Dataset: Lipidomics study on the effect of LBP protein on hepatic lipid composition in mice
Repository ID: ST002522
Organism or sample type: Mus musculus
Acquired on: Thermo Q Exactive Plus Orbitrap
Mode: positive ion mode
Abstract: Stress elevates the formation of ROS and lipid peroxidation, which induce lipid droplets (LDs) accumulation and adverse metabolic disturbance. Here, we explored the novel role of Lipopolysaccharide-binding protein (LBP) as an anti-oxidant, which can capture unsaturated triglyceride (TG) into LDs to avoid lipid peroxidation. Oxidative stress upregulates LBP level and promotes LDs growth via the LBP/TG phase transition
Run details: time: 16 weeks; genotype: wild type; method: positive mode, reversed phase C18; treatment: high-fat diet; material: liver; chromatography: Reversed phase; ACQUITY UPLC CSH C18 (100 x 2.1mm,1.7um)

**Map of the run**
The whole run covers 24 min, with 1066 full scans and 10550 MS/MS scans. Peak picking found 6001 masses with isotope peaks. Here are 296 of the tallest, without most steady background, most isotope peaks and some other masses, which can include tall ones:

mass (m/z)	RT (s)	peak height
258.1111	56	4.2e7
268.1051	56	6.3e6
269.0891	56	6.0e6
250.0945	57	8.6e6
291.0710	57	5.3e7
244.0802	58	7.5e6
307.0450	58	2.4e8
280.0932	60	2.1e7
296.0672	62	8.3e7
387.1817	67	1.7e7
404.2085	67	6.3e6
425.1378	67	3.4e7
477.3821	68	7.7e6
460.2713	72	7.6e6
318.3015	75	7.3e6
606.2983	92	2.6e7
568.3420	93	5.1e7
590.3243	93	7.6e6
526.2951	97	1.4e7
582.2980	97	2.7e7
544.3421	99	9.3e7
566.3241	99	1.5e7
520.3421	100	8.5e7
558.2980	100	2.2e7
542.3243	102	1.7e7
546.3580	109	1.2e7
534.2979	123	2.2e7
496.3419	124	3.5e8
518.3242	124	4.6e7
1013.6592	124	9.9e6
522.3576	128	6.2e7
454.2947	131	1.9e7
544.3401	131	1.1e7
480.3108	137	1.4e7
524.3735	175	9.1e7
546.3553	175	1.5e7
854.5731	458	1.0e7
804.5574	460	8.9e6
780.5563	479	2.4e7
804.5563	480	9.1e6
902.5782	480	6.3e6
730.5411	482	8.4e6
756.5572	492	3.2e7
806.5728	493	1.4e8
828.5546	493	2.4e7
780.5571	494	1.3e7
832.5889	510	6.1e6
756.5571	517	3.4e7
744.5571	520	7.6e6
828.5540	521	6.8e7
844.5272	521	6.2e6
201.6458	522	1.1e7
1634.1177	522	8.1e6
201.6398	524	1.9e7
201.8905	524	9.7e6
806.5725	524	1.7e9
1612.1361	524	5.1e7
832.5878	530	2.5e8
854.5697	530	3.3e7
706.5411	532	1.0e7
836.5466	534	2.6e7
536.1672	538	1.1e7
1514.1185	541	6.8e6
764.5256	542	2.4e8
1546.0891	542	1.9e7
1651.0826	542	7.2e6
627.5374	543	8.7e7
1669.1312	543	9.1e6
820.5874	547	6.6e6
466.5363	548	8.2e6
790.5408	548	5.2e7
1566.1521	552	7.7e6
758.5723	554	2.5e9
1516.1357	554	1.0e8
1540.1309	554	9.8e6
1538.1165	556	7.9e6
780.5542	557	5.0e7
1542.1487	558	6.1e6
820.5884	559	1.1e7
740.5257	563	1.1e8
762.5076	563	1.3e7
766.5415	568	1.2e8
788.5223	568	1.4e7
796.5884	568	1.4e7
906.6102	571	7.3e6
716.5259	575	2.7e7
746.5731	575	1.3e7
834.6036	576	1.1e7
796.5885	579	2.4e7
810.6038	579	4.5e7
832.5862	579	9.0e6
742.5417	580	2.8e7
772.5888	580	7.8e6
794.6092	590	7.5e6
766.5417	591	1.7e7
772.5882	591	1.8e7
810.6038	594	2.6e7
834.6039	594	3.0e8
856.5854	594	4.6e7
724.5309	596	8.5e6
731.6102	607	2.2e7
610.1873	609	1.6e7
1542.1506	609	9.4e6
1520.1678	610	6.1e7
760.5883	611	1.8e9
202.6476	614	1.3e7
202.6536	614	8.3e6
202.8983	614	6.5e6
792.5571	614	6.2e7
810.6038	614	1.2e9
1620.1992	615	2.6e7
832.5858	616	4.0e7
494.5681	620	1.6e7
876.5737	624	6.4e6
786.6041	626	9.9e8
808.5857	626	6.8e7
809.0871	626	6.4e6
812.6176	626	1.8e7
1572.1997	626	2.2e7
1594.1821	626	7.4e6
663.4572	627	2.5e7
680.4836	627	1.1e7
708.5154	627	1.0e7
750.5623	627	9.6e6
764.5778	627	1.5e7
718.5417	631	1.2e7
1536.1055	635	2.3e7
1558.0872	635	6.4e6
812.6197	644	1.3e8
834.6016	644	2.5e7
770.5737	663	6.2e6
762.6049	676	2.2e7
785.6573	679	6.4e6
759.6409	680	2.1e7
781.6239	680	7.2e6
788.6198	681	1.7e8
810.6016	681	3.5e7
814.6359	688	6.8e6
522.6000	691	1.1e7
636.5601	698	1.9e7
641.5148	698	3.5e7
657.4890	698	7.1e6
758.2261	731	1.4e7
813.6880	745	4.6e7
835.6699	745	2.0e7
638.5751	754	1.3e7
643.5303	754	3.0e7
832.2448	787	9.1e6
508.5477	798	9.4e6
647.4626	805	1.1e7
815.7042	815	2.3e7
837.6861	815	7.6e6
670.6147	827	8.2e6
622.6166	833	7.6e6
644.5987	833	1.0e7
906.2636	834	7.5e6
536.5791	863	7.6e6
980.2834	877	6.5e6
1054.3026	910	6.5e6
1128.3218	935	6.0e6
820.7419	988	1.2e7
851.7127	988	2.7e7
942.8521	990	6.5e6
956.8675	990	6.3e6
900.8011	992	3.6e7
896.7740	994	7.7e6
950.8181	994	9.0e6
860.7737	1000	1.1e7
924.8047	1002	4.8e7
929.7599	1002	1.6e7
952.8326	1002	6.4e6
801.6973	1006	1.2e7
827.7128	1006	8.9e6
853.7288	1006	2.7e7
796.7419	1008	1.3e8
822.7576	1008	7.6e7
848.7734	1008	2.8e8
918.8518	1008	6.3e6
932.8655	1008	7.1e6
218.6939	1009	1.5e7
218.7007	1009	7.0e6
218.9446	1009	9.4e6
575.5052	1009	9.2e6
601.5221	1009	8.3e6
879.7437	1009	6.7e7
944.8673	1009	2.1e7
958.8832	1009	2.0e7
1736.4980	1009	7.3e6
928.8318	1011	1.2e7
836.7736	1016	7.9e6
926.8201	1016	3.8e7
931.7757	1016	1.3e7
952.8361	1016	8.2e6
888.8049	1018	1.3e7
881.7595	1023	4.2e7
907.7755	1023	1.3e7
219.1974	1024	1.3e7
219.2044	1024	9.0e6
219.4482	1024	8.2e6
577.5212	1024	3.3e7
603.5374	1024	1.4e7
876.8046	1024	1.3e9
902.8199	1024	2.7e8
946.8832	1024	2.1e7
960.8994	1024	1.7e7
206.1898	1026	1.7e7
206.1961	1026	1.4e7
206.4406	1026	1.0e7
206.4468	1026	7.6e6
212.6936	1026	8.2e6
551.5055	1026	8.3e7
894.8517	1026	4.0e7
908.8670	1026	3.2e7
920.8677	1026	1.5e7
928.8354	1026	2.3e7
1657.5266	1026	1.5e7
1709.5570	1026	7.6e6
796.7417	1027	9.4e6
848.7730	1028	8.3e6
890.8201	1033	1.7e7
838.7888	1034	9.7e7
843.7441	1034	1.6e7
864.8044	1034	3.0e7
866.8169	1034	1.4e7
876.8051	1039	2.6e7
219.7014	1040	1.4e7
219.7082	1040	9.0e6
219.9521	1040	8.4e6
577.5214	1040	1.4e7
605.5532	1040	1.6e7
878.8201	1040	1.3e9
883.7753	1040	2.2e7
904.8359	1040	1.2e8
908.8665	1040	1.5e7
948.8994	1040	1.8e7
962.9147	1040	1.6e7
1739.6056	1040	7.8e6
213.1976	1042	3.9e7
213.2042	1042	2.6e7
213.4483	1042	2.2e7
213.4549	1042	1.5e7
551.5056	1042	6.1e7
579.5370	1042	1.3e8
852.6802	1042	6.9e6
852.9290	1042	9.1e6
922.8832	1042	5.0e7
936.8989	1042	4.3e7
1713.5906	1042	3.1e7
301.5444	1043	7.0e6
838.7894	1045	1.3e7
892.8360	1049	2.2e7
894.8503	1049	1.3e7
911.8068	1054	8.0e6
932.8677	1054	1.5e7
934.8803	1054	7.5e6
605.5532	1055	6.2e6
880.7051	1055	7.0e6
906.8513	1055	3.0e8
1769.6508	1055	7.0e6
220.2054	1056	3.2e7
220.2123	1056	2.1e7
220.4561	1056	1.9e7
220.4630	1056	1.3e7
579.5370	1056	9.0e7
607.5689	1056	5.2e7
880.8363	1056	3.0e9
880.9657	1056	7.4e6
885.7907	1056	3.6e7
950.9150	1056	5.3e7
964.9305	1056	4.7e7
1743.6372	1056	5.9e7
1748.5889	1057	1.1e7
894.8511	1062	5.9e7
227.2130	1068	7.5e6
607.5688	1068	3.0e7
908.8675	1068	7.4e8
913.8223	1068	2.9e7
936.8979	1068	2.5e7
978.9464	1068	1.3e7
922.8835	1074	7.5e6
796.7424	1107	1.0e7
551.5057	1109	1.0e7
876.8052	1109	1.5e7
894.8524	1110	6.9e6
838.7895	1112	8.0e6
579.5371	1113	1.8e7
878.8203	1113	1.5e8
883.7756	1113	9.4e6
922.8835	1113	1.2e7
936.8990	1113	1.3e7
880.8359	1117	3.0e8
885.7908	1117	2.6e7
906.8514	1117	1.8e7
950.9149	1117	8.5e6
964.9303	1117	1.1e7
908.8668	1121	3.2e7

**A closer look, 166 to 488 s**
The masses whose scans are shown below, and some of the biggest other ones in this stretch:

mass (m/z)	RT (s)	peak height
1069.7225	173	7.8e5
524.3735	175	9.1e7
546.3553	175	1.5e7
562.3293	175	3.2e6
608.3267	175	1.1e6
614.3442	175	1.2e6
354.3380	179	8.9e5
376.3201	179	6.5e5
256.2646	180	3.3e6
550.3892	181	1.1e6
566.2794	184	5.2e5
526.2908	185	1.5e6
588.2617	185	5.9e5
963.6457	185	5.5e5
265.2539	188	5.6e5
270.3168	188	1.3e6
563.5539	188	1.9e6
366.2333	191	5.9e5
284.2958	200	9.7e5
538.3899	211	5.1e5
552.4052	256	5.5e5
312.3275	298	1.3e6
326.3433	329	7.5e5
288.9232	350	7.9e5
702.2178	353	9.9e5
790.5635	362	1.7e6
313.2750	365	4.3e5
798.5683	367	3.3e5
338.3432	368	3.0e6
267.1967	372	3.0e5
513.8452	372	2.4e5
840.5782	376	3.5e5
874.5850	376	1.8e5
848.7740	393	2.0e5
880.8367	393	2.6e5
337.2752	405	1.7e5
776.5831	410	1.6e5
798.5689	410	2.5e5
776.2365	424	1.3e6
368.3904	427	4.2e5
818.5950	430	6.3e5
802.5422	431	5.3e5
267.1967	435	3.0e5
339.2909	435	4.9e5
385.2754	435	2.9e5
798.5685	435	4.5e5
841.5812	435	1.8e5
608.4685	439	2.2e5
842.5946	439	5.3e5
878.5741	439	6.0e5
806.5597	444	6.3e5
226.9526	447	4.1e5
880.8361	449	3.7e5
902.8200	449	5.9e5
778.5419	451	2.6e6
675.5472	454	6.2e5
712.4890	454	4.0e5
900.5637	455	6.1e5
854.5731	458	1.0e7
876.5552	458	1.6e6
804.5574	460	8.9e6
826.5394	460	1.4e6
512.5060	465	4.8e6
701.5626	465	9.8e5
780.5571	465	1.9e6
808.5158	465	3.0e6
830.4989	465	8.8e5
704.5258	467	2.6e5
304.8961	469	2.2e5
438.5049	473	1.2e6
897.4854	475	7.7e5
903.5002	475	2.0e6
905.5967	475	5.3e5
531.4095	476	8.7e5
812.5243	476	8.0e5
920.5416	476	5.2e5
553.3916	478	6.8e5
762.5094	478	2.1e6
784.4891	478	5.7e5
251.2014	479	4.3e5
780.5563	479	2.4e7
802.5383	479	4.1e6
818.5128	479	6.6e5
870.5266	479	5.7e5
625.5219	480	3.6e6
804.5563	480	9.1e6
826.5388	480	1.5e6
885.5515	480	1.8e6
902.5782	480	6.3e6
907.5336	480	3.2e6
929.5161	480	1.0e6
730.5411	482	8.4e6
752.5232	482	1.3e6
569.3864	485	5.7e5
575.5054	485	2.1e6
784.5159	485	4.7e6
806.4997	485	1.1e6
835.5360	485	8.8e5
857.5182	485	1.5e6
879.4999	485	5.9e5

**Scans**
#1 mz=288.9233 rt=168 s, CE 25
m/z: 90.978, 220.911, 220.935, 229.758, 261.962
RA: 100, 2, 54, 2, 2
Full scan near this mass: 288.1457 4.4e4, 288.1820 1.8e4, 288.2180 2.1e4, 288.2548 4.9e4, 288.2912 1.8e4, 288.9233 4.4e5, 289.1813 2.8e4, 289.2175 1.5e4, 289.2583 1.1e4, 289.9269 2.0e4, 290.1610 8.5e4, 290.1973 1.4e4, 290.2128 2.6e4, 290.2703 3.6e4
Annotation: Likely inorganic or metal-containing ion.

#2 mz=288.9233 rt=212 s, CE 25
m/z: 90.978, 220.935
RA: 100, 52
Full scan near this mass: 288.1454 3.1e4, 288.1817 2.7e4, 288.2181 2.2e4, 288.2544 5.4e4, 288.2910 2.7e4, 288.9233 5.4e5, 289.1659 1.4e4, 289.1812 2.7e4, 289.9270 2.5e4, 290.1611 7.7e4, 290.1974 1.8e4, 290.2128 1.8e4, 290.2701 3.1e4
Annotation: Likely inorganic or metal-containing ion.

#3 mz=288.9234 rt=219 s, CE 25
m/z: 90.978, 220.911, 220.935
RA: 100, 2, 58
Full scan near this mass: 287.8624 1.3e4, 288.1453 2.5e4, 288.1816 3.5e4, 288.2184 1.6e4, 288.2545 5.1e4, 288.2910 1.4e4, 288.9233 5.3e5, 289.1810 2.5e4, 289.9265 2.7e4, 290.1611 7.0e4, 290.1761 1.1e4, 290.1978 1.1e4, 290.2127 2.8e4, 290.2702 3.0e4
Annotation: Likely inorganic or metal-containing ion.

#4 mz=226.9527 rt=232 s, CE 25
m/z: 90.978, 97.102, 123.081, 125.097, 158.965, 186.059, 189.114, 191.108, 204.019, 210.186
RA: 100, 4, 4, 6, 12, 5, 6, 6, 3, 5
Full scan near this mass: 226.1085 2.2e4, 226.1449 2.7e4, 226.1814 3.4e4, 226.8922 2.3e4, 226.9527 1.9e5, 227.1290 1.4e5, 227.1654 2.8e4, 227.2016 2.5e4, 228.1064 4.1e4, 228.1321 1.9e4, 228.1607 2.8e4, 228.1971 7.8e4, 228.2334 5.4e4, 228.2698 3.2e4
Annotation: Likely salt cluster ion. The spectrum may be mixed.

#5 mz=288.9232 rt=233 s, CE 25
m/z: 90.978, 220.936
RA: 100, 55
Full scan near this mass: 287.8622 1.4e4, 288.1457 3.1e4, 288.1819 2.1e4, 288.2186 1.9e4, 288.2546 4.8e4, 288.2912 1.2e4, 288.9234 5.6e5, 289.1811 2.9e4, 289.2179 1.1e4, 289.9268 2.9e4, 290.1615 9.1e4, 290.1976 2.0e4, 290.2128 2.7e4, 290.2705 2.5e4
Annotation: Likely inorganic or metal-containing ion.

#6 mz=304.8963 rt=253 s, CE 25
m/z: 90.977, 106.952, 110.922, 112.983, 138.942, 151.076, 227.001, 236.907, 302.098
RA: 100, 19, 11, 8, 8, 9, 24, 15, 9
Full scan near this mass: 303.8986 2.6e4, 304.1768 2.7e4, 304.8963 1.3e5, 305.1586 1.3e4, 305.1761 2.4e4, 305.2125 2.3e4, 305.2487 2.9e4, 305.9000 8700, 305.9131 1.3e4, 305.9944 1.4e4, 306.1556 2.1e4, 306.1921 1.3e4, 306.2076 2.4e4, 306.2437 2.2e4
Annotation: Likely inorganic or metal-containing ion. This scan alone may not settle the call.

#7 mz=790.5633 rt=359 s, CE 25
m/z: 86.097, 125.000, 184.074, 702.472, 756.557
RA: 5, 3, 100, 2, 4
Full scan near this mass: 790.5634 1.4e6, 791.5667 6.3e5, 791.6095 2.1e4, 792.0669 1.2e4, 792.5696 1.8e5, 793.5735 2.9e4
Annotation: C42H81NO10P+; most likely C42H80NO10P as [M+H]+. No structure assigned. Class: Glycerophospholipids.
Peak assignments: 86.097 C5H12N+; 184.074 C5H15NO4P+

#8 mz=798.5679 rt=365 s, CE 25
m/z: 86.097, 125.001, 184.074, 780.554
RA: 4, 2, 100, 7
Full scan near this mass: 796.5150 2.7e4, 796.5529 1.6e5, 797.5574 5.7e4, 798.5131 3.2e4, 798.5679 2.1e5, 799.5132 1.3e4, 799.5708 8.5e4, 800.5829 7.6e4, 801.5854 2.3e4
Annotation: [M+H]+ of PC 36:4;O, C44H80NO9P.
Peak assignments: 86.097 C5H12N+; 184.074 C5H15NO4P+

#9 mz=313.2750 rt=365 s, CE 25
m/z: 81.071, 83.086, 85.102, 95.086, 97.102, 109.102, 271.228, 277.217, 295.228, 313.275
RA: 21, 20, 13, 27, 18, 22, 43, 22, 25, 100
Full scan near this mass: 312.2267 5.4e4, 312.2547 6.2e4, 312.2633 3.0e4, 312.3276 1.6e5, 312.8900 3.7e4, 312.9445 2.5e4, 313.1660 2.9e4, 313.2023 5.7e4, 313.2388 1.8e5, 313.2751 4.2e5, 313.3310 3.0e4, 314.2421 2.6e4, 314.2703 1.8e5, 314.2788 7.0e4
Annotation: The ion is C19H37O3+. May be an in-source fragment.
Peak assignments: 81.071 C6H9+; 83.086 C6H11+; 85.102 C6H13+; 95.086 C7H11+; 97.102 C7H13+; 109.102 C8H13+; 271.228 C16H31O3+ (loss of C3H6); 313.275 C19H37O3+ (precursor)

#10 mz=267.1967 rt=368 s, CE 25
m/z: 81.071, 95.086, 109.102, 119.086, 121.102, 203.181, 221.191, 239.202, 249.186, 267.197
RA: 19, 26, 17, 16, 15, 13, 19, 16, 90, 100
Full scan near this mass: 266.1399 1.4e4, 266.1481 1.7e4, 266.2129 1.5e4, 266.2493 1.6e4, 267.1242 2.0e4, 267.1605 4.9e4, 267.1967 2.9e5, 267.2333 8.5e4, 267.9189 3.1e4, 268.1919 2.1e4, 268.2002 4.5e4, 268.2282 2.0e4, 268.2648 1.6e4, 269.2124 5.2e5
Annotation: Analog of FA 18:2;O; mass difference -30.0470, -C2H6. Formula C16H26O3, [M+H]+. The formula is firmer than the structure.
Peak assignments: 81.071 C6H9+ (loss of C10H18O3); 95.086 C7H11+ (loss of C9H16O3); 109.102 C8H13+ (loss of C8H14O3); 119.086 C9H11+ (loss of C7H16O3); 121.102 C9H13+ (loss of C7H14O3); 203.181 C15H23+ (loss of CH2O2 + H2O); 221.191 C15H25O+ (loss of CH2O2); 249.186 C16H25O2+ (loss of H2O); 267.197 C16H27O3+ (precursor)

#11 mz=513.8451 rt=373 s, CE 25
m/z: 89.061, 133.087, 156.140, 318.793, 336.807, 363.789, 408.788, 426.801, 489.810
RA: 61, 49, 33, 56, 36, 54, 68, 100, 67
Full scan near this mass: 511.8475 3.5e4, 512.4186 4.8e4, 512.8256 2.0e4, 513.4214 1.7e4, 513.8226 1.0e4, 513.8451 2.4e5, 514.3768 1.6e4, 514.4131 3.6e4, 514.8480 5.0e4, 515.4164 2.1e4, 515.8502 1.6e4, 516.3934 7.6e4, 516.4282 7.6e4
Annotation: Likely inorganic or metal-containing ion.

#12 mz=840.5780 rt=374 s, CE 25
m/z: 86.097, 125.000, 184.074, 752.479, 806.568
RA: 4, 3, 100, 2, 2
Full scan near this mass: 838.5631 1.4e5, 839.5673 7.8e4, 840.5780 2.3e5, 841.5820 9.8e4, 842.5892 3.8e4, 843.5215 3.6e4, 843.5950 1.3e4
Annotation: A weak lead: PS 40:4, C46H82NO10P, [M+H]+. This spectrum alone may not be enough to confirm it.
Peak assignments: 86.097 C5H12N+; 184.074 C5H15NO4P+

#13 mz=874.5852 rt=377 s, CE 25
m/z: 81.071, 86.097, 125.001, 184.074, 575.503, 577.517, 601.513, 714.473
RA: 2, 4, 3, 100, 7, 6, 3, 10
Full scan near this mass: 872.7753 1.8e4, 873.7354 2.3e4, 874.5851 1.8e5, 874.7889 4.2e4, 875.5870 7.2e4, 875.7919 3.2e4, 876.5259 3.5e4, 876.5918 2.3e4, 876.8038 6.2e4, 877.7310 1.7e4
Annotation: Tentatively CCCCCCCCC=CCCCCCCCC(=O)OCC(COP(=O)([O-])OCC[N+](C)(C)C)OC(=O)CCCCC(=O)CC1C(O)CC(O)C1C=CC(O)CCCCC or a related isomer (C46H84NO12P, [M+H]+).
Peak assignments: 86.097 C5H12N+; 184.074 C5H15NO4P+

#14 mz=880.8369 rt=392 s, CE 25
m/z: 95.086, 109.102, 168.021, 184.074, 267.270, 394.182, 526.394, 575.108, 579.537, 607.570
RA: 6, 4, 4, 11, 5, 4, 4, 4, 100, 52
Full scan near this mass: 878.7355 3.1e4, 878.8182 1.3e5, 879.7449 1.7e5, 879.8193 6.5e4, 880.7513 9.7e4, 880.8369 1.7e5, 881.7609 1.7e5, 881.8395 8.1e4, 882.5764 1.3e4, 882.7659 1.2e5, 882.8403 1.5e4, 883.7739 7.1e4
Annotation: Lipid: TG 52:0 (C55H106O6, [M+NH4]+). Sum composition; the individual chains are not resolved.
Peak assignments: 95.086 C7H11+; 267.270 C18H35O+; 607.570 C39H75O4+

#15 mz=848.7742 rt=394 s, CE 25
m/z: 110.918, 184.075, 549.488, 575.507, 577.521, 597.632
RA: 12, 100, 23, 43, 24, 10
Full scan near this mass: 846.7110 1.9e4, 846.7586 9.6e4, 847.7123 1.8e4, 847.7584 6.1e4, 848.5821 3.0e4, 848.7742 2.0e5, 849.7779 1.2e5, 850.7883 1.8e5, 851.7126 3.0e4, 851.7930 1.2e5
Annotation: Level 3: TG 50:2 | C53H98O6 | [M+NH4]+.
Peak assignments: 575.507 C37H67O4+

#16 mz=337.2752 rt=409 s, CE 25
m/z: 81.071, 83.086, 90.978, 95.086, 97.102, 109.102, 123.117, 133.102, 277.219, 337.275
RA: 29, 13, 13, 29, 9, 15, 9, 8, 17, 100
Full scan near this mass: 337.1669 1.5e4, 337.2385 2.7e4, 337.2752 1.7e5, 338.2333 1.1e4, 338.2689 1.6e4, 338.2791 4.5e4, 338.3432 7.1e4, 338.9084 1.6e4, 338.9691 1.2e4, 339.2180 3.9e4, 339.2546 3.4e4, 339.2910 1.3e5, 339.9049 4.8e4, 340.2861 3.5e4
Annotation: The ion is C21H37O3+.
Peak assignments: 81.071 C6H9+; 83.086 C6H11+; 95.086 C7H11+; 97.102 C7H13+; 109.102 C8H13+; 123.117 C9H15+; 133.102 C10H13+; 277.219 C18H29O2+ (loss of C3H8O); 337.275 C21H37O3+ (precursor)

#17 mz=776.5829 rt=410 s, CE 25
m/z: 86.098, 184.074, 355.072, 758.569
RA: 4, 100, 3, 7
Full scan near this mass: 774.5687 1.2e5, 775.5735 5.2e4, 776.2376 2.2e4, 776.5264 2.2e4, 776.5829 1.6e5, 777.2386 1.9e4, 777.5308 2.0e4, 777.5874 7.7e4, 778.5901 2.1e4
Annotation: Likely the lipid PC 34:1;O (C42H82NO9P, [M+H]+).
Peak assignments: 86.098 C5H12N+; 184.074 C5H15NO4P+

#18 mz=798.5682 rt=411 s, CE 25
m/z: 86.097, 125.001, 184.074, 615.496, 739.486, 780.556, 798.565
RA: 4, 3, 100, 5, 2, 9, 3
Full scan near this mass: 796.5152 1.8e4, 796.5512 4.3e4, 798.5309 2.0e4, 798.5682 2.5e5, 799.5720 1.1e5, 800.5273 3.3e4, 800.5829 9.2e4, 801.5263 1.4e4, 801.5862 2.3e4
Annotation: Tentative composition C42H82NNaO9P+. This ion alone may not settle the call.
Peak assignments: 86.097 C5H12N+; 615.496 C39H68O3P+; 780.556 C42H80NNaO8P+ (loss of H2O); 798.565 C42H82NNaO9P+ (precursor)

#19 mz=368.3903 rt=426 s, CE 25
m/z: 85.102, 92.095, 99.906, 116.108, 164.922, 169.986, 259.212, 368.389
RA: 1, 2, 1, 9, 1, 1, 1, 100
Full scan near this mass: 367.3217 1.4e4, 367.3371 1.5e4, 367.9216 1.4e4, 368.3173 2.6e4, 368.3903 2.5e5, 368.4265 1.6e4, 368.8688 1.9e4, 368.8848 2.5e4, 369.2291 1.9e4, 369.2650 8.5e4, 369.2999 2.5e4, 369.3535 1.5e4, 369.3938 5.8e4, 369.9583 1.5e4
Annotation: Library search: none. Formula candidates: C24H50NO+, score 0.74. If right, neutral C24H49NO, [M+H]+. Under C24H50NO+: peaks explained: 116.108 C6H14NO+, 85.102 C6H13+.

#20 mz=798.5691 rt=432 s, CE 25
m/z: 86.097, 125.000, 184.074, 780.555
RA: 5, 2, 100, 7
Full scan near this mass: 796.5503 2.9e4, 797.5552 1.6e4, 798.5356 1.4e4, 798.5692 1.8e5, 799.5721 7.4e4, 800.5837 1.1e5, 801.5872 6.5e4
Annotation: [M+H]+ of PC 36:4;O, C44H80NO9P.
Peak assignments: 86.097 C5H12N+; 184.074 C5H15NO4P+

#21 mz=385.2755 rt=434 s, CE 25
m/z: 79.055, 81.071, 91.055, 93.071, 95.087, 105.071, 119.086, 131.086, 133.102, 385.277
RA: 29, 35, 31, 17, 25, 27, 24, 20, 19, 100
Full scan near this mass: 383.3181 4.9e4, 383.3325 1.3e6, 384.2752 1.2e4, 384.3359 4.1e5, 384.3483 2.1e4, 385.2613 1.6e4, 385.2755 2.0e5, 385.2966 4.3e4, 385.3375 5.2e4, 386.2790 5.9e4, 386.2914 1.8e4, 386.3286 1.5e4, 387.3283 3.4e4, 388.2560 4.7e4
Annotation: The ion is C25H37O3+. May be an in-source fragment.
Peak assignments: 79.055 C6H7+; 81.071 C6H9+; 91.055 C7H7+; 93.071 C7H9+; 95.087 C7H11+; 105.071 C8H9+; 119.086 C9H11+; 131.086 C10H11+; 133.102 C10H13+; 385.277 C25H37O3+ (precursor)

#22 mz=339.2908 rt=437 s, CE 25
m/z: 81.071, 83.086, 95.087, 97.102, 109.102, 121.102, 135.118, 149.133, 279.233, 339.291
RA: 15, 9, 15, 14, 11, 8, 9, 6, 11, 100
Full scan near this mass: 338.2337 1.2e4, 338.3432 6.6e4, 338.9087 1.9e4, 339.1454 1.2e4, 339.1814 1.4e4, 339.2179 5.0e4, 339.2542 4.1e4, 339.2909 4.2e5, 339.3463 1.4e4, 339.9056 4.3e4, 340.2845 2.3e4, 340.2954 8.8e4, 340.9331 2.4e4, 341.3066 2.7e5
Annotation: The ion is C21H39O3+. May be an in-source fragment.
Peak assignments: 81.071 C6H9+; 83.086 C6H11+; 95.087 C7H11+; 97.102 C7H13+; 109.102 C8H13+; 121.102 C9H13+; 135.118 C10H15+; 149.133 C11H17+ (loss of C10H22O3); 279.233 C18H31O2+ (loss of C3H8O); 339.291 C21H39O3+ (precursor)

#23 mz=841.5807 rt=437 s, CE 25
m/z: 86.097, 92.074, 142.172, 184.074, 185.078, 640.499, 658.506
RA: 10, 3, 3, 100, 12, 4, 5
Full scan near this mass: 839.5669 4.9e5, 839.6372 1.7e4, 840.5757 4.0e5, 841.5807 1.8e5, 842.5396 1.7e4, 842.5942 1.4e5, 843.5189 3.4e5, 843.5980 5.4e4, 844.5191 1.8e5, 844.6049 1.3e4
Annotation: [M+H]+ of PS 40:4, C46H82NO10P. What was isolated is the M+1 isotope of that ion.

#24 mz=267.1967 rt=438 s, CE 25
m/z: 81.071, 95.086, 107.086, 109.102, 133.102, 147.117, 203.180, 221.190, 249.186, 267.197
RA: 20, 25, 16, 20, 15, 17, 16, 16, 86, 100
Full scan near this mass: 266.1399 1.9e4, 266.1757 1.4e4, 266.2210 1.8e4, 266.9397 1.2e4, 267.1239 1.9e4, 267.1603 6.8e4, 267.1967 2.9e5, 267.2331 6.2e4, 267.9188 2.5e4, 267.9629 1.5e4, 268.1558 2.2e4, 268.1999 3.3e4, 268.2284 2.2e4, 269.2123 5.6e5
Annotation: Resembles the [M+H]+ spectrum of FA 18:2;O (m/z 297.2424); the precursor differs by -C2H6. So [M+H]+ of C16H26O3. The formula is firmer than the structure.
Peak assignments: 81.071 C6H9+ (loss of C10H18O3); 95.086 C7H11+ (loss of C9H16O3); 107.086 C8H11+ (loss of C8H16O3); 109.102 C8H13+ (loss of C8H14O3); 133.102 C10H13+ (loss of C6H14O3); 249.186 C16H25O2+ (loss of H2O); 267.197 C16H27O3+ (precursor)

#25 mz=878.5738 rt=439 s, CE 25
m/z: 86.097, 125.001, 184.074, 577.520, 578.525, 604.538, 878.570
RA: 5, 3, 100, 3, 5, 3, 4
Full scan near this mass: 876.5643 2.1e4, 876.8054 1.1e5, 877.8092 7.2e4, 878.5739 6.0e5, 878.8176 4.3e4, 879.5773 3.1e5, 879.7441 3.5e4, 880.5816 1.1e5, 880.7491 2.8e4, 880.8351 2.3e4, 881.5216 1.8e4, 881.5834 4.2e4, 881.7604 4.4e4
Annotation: [M+H]+ of PC 44:12, C52H80NO8P (rule-based lipid annotation).
Peak assignments: 86.097 C5H12N+; 184.074 C5H15NO4P+; 878.570 C52H81NO8P+ (precursor)

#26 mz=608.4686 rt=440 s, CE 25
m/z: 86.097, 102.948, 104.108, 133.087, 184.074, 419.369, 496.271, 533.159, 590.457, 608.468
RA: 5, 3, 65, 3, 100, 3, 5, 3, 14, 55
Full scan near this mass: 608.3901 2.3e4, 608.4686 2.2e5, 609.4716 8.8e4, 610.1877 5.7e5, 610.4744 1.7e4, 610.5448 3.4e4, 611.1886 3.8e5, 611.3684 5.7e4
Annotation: lysophosphatidylcholine; LPC 24:0; C32H66NO7P; [M+H]+. The spectrum gives chain length, not branching or attachment site.
Peak assignments: 86.097 C5H12N+; 104.108 C5H14NO+; 184.074 C5H15NO4P+; 590.457 C32H65NO6P+ (loss of H2O); 608.468 C32H67NO7P+ (precursor)

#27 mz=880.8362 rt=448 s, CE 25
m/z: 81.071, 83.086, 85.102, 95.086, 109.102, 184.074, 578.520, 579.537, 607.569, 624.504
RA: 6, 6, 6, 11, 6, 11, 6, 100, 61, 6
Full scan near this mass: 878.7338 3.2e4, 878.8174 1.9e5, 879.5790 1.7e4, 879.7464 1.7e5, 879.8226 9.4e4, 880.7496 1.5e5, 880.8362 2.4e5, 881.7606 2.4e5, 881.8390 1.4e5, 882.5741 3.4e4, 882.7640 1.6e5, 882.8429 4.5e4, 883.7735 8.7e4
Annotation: triacylglycerol; TG 52:0; C55H106O6; [M+NH4]+.
Peak assignments: 81.071 C6H9+; 83.086 C6H11+; 85.102 C6H13+; 95.086 C7H11+; 109.102 C8H13+; 607.569 C39H75O4+

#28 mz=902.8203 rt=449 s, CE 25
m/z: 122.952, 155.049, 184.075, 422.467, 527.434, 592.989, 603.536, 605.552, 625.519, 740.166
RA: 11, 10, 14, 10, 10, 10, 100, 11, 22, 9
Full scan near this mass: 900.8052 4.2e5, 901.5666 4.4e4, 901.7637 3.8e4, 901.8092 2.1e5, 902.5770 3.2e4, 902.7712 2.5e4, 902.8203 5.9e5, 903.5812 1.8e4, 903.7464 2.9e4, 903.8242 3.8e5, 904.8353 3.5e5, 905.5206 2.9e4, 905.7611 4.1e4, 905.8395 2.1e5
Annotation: Lipid: TG 54:3 (C57H104O6, [M+NH4]+).
Peak assignments: 527.434 C31H59O6+

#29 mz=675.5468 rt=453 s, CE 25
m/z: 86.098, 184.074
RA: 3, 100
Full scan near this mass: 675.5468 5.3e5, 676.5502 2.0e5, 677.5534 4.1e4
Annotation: C37H76N2O6P+; most likely C37H75N2O6P as [M+H]+. No structure assigned.
Peak assignments: 184.074 C5H15NO4P+

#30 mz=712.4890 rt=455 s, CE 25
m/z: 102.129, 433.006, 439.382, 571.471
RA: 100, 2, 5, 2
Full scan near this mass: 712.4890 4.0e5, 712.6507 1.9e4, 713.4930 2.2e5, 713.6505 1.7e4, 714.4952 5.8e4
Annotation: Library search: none. Formula: undetermined. By mass alone: 102.129 C6H16N+.

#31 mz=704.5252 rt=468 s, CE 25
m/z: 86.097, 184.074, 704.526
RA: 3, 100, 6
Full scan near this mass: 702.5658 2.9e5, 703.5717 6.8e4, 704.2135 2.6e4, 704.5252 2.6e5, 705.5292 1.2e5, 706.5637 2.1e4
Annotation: Level 3: PC 30:1 | C38H74NO8P | [M+H]+. Sum composition; the individual chains are not resolved.
Peak assignments: 184.074 C5H15NO4P+; 704.526 C38H75NO8P+ (precursor)

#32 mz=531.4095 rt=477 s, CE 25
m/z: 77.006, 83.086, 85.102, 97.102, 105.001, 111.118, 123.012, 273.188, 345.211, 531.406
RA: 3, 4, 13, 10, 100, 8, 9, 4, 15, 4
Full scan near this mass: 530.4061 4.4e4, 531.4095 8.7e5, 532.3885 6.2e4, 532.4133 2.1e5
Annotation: C30H59O5S+; most likely C30H58O5S as [M+H]+. No structure assigned. Class: Carboxylic acids and derivatives.
Peak assignments: 83.086 C6H11+; 85.102 C6H13+; 97.102 C7H13+; 105.001 C3H5O2S+; 111.118 C8H15+; 123.012 C3H7O3S+; 345.211 C18H33O4S+ (loss of C12H26O); 531.406 C30H59O5S+ (precursor)
Candidates for C30H58O5S [M+H]+, with the chance of each: Didodecyl 3,3'-sulphinylbispropionate, CCCCCCCCCCCCOC(=O)CC[S+]([O-])CCC(=O)OCCCCCCCCCCCC (44%); CCCCCCCCCCCCOC(=O)CCSCCC(=O)OCCCCCCC(O)CCCCC (4%); CCCCCCCCCCCCOC(=O)CCSCC(O)C(=O)OCCCCCCCCCCCC (3%); CCCCCCCCCCCCOC(=O)CCSCCC(=O)OCCCCCCCCCCCCO (in silico) (3%); something else (46%)

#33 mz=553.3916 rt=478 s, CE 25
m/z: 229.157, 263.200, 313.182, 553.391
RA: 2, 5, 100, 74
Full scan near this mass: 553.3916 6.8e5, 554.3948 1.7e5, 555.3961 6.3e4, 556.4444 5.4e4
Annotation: Comes out with scan 32, and together they fit one molecule, C30H58O5S, as [M+H]+ there and [M+Na]+ here. That would make the ion C30H58NaO5S+.

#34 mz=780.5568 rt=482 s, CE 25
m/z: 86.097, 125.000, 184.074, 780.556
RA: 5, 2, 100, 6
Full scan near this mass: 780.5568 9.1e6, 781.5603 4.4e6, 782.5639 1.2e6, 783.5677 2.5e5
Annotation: C44H79NO8P+; most likely C44H78NO8P as [M+H]+. No structure assigned. Class: Glycerophospholipids.
Peak assignments: 86.097 C5H12N+; 184.074 C5H15NO4P+; 780.556 C44H79NO8P+ (precursor)

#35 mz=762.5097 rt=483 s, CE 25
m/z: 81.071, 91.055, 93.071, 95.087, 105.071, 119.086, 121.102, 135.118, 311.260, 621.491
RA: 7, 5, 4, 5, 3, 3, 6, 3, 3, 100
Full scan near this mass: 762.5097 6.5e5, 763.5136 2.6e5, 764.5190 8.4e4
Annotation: phosphatidylethanolamine; PE 38:7; C43H72NO8P; [M+H]+. Only the total of carbons and double bonds is known.
Peak assignments: 81.071 C6H9+; 91.055 C7H7+; 93.071 C7H9+; 95.087 C7H11+; 121.102 C9H13+

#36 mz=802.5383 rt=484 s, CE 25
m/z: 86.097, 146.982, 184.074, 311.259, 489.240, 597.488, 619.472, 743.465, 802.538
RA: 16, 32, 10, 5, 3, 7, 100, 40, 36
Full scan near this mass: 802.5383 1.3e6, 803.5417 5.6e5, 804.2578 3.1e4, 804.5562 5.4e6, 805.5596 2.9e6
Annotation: Appears at about the same time as scan 34, and the two masses fit one molecule, C44H78NO8P, as [M+H]+ there and [M+Na]+ here. So this ion is probably C44H78NNaO8P+.
Peak assignments: 86.097 C5H12N+; 146.982 C2H5NaO4P+; 619.472 C32H69NaO7P+ (loss of C12H9NO); 802.538 C44H78NNaO8P+ (precursor)

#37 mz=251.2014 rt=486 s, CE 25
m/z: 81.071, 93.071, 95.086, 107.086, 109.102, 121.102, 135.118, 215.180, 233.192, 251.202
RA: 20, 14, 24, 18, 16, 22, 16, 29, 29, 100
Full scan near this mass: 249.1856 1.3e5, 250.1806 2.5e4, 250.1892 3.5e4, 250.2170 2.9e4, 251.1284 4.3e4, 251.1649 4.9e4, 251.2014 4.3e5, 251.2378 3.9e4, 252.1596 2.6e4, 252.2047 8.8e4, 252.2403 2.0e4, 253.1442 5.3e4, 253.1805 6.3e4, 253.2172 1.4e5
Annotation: The ion is C16H27O2+.
Peak assignments: 81.071 C6H9+ (loss of C10H18O2); 93.071 C7H9+ (loss of C9H18O2); 95.086 C7H11+ (loss of C9H16O2); 107.086 C8H11+ (loss of C8H16O2); 109.102 C8H13+ (loss of C8H14O2); 121.102 C9H13+ (loss of C7H14O2); 135.118 C10H15+ (loss of C6H12O2); 215.180 C16H23+ (loss of 2 H2O); 233.192 C16H25O+ (loss of H2O); 251.202 C16H27O2+ (precursor)

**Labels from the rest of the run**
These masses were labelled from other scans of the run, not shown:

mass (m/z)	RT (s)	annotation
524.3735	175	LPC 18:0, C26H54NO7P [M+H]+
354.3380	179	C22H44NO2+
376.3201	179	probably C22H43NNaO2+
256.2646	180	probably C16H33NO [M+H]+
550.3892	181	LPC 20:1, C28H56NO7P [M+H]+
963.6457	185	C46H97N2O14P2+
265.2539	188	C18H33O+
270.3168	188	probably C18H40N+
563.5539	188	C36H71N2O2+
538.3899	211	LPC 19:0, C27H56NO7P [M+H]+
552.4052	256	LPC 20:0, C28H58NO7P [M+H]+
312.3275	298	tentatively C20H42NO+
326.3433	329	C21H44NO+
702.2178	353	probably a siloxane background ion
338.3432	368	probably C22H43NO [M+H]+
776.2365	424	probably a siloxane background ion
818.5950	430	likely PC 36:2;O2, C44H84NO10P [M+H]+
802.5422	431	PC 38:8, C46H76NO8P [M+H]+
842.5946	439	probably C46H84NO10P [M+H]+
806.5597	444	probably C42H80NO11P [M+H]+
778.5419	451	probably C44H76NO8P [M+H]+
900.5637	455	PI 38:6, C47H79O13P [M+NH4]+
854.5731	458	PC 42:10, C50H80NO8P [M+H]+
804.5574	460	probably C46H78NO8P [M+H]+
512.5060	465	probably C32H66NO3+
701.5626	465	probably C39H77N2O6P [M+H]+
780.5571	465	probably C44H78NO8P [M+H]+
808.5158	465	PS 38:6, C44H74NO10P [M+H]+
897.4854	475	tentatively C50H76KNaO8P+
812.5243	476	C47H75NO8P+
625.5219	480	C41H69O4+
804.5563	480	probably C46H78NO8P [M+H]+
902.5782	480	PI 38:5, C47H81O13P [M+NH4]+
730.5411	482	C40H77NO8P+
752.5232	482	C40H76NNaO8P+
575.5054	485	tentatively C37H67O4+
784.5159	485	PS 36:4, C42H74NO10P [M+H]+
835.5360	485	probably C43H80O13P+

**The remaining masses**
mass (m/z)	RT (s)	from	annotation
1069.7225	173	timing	probably [2M+Na]+ of the molecule that gives 524.3735 (LPC 18:0)
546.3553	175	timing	probably [M+Na]+ of the molecule that gives 524.3735 (LPC 18:0)
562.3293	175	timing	probably [M+K]+ of the molecule that gives 524.3735 (LPC 18:0)
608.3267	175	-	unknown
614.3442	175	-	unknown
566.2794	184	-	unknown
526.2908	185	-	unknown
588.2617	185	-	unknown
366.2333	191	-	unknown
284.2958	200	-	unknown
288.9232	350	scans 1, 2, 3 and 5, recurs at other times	probably an inorganic or metal-containing ion (perhaps background, or a peak's tail)
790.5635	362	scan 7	probably C42H80NO10P [M+H]+
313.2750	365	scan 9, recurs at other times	C19H37O3+ (perhaps background, or a peak's tail)
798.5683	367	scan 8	PC 36:4;O, C44H80NO9P [M+H]+
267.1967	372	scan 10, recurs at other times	probably C16H26O3 [M+H]+ (perhaps background, or a peak's tail)
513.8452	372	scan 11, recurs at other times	probably an inorganic or metal-containing ion (perhaps background, or a peak's tail)
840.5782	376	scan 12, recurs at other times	tentatively PS 40:4, C46H82NO10P [M+H]+ (perhaps background, or a peak's tail)
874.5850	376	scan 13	tentatively CCCCCCCCC=CCCCCCCCC(=O)OCC(COP(=O)([O-])OCC[N+](C)(C)C)OC(=O)CCCCC(=O)CC1C(O)CC(O)C1C=CC(O)CCCCC or an isomer, C46H84NO12P [M+H]+
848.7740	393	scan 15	TG 50:2, C53H98O6 [M+NH4]+
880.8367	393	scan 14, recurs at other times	TG 52:0, C55H106O6 [M+NH4]+ (perhaps background, or a peak's tail)
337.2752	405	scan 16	C21H37O3+
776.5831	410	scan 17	likely PC 34:1;O, C42H82NO9P [M+H]+
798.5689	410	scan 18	tentatively C42H82NNaO9P+
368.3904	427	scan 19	unknown
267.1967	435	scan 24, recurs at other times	probably C16H26O3 [M+H]+ (perhaps background, or a peak's tail)
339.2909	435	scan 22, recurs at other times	C21H39O3+ (perhaps background, or a peak's tail)
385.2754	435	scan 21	C25H37O3+
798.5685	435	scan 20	PC 36:4;O, C44H80NO9P [M+H]+
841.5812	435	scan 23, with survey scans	probably an isotope peak of 840.5756
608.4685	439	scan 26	LPC 24:0, C32H66NO7P [M+H]+
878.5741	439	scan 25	PC 44:12, C52H80NO8P [M+H]+
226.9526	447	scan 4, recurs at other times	probably a salt cluster ion (perhaps background, or a peak's tail)
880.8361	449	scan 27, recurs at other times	TG 52:0, C55H106O6 [M+NH4]+ (perhaps background, or a peak's tail)
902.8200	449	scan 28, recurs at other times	TG 54:3, C57H104O6 [M+NH4]+ (perhaps background, or a peak's tail)
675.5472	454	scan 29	probably C37H75N2O6P [M+H]+
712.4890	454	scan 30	unknown
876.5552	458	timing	probably [M+Na]+ of the molecule that gives 854.5731 (PC 42:10)
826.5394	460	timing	probably [M+Na]+ of the molecule that gives 804.5574 (C46H78NO8P)
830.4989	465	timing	probably [M+Na]+ of the molecule that gives 808.5158 (PS 38:6)
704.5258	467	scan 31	PC 30:1, C38H74NO8P [M+H]+
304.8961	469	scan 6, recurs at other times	probably an inorganic or metal-containing ion (perhaps background, or a peak's tail)
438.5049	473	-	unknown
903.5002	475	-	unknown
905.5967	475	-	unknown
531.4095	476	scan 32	probably C30H58O5S [M+H]+
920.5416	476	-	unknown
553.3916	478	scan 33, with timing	probably [M+Na]+ of the molecule that gives 531.4095 (C30H58O5S)
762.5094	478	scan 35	PE 38:7, C43H72NO8P [M+H]+
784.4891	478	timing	probably [M+Na]+ of the molecule that gives 762.5094 (PE 38:7)
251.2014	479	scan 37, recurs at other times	C16H27O2+ (perhaps background, or a peak's tail)
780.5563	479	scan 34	probably C44H78NO8P [M+H]+
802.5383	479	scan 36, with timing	probably [M+Na]+ of the molecule that gives 780.5563 (C44H78NO8P)
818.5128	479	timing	probably [M+K]+ of the molecule that gives 780.5563 (C44H78NO8P)
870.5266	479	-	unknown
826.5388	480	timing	probably [M+Na]+ of the molecule that gives 804.5563 (C46H78NO8P)
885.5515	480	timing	probably [M+H]+ of the molecule that gives 902.5782 (PI 38:5)
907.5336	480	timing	probably [M+Na]+ of the molecule that gives 902.5782 (PI 38:5)
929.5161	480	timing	probably [M+2Na-H]+ of the molecule that gives 902.5782 (PI 38:5)
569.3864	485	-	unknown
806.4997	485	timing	probably [M+Na]+ of the molecule that gives 784.5159 (PS 36:4)
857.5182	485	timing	probably [M+Na]+ of the molecule that gives 835.5360 (C43H79O13P)
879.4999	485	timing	probably [M+2Na-H]+ of the molecule that gives 835.5360 (C43H79O13P)

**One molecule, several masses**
- At 175 s, 4 masses probably come from one molecule, LPC 18:0 (C26H54NO7P): 524.3735 [M+H]+, 546.3553 [M+Na]+, 562.3293 [M+K]+ and 1069.7225 [2M+Na]+.
- At 458 s, 2 masses probably come from one molecule, PC 42:10 (C50H80NO8P): 854.5731 [M+H]+ and 876.5552 [M+Na]+.
- At 460 s, 2 masses probably come from one molecule, C46H78NO8P: 804.5574 [M+H]+ and 826.5394 [M+Na]+.
- At 465 s, 2 masses probably come from one molecule, PS 38:6 (C44H74NO10P): 808.5158 [M+H]+ and 830.4989 [M+Na]+.
- At 476 s, 2 masses probably come from one molecule, C30H58O5S: 531.4095 [M+H]+ and 553.3916 [M+Na]+.
- At 478 s, 2 masses probably come from one molecule, PE 38:7 (C43H72NO8P): 762.5094 [M+H]+ and 784.4891 [M+Na]+.
- At 479 s, 3 masses probably come from one molecule, C44H78NO8P: 780.5563 [M+H]+, 802.5383 [M+Na]+ and 818.5128 [M+K]+.
- At 480 s, 4 masses probably come from one molecule, PI 38:5 (C47H81O13P): 902.5782 [M+NH4]+, 885.5515 [M+H]+, 907.5336 [M+Na]+ and 929.5161 [M+2Na-H]+.
- At 480 s, 2 masses probably come from one molecule, C46H78NO8P: 804.5563 [M+H]+ and 826.5388 [M+Na]+.
- At 485 s, 2 masses probably come from one molecule, PS 36:4 (C42H74NO10P): 784.5159 [M+H]+ and 806.4997 [M+Na]+.
- At 485 s, 3 masses probably come from one molecule, C43H79O13P: 835.5360 [M+H]+, 857.5182 [M+Na]+ and 879.4999 [M+2Na-H]+.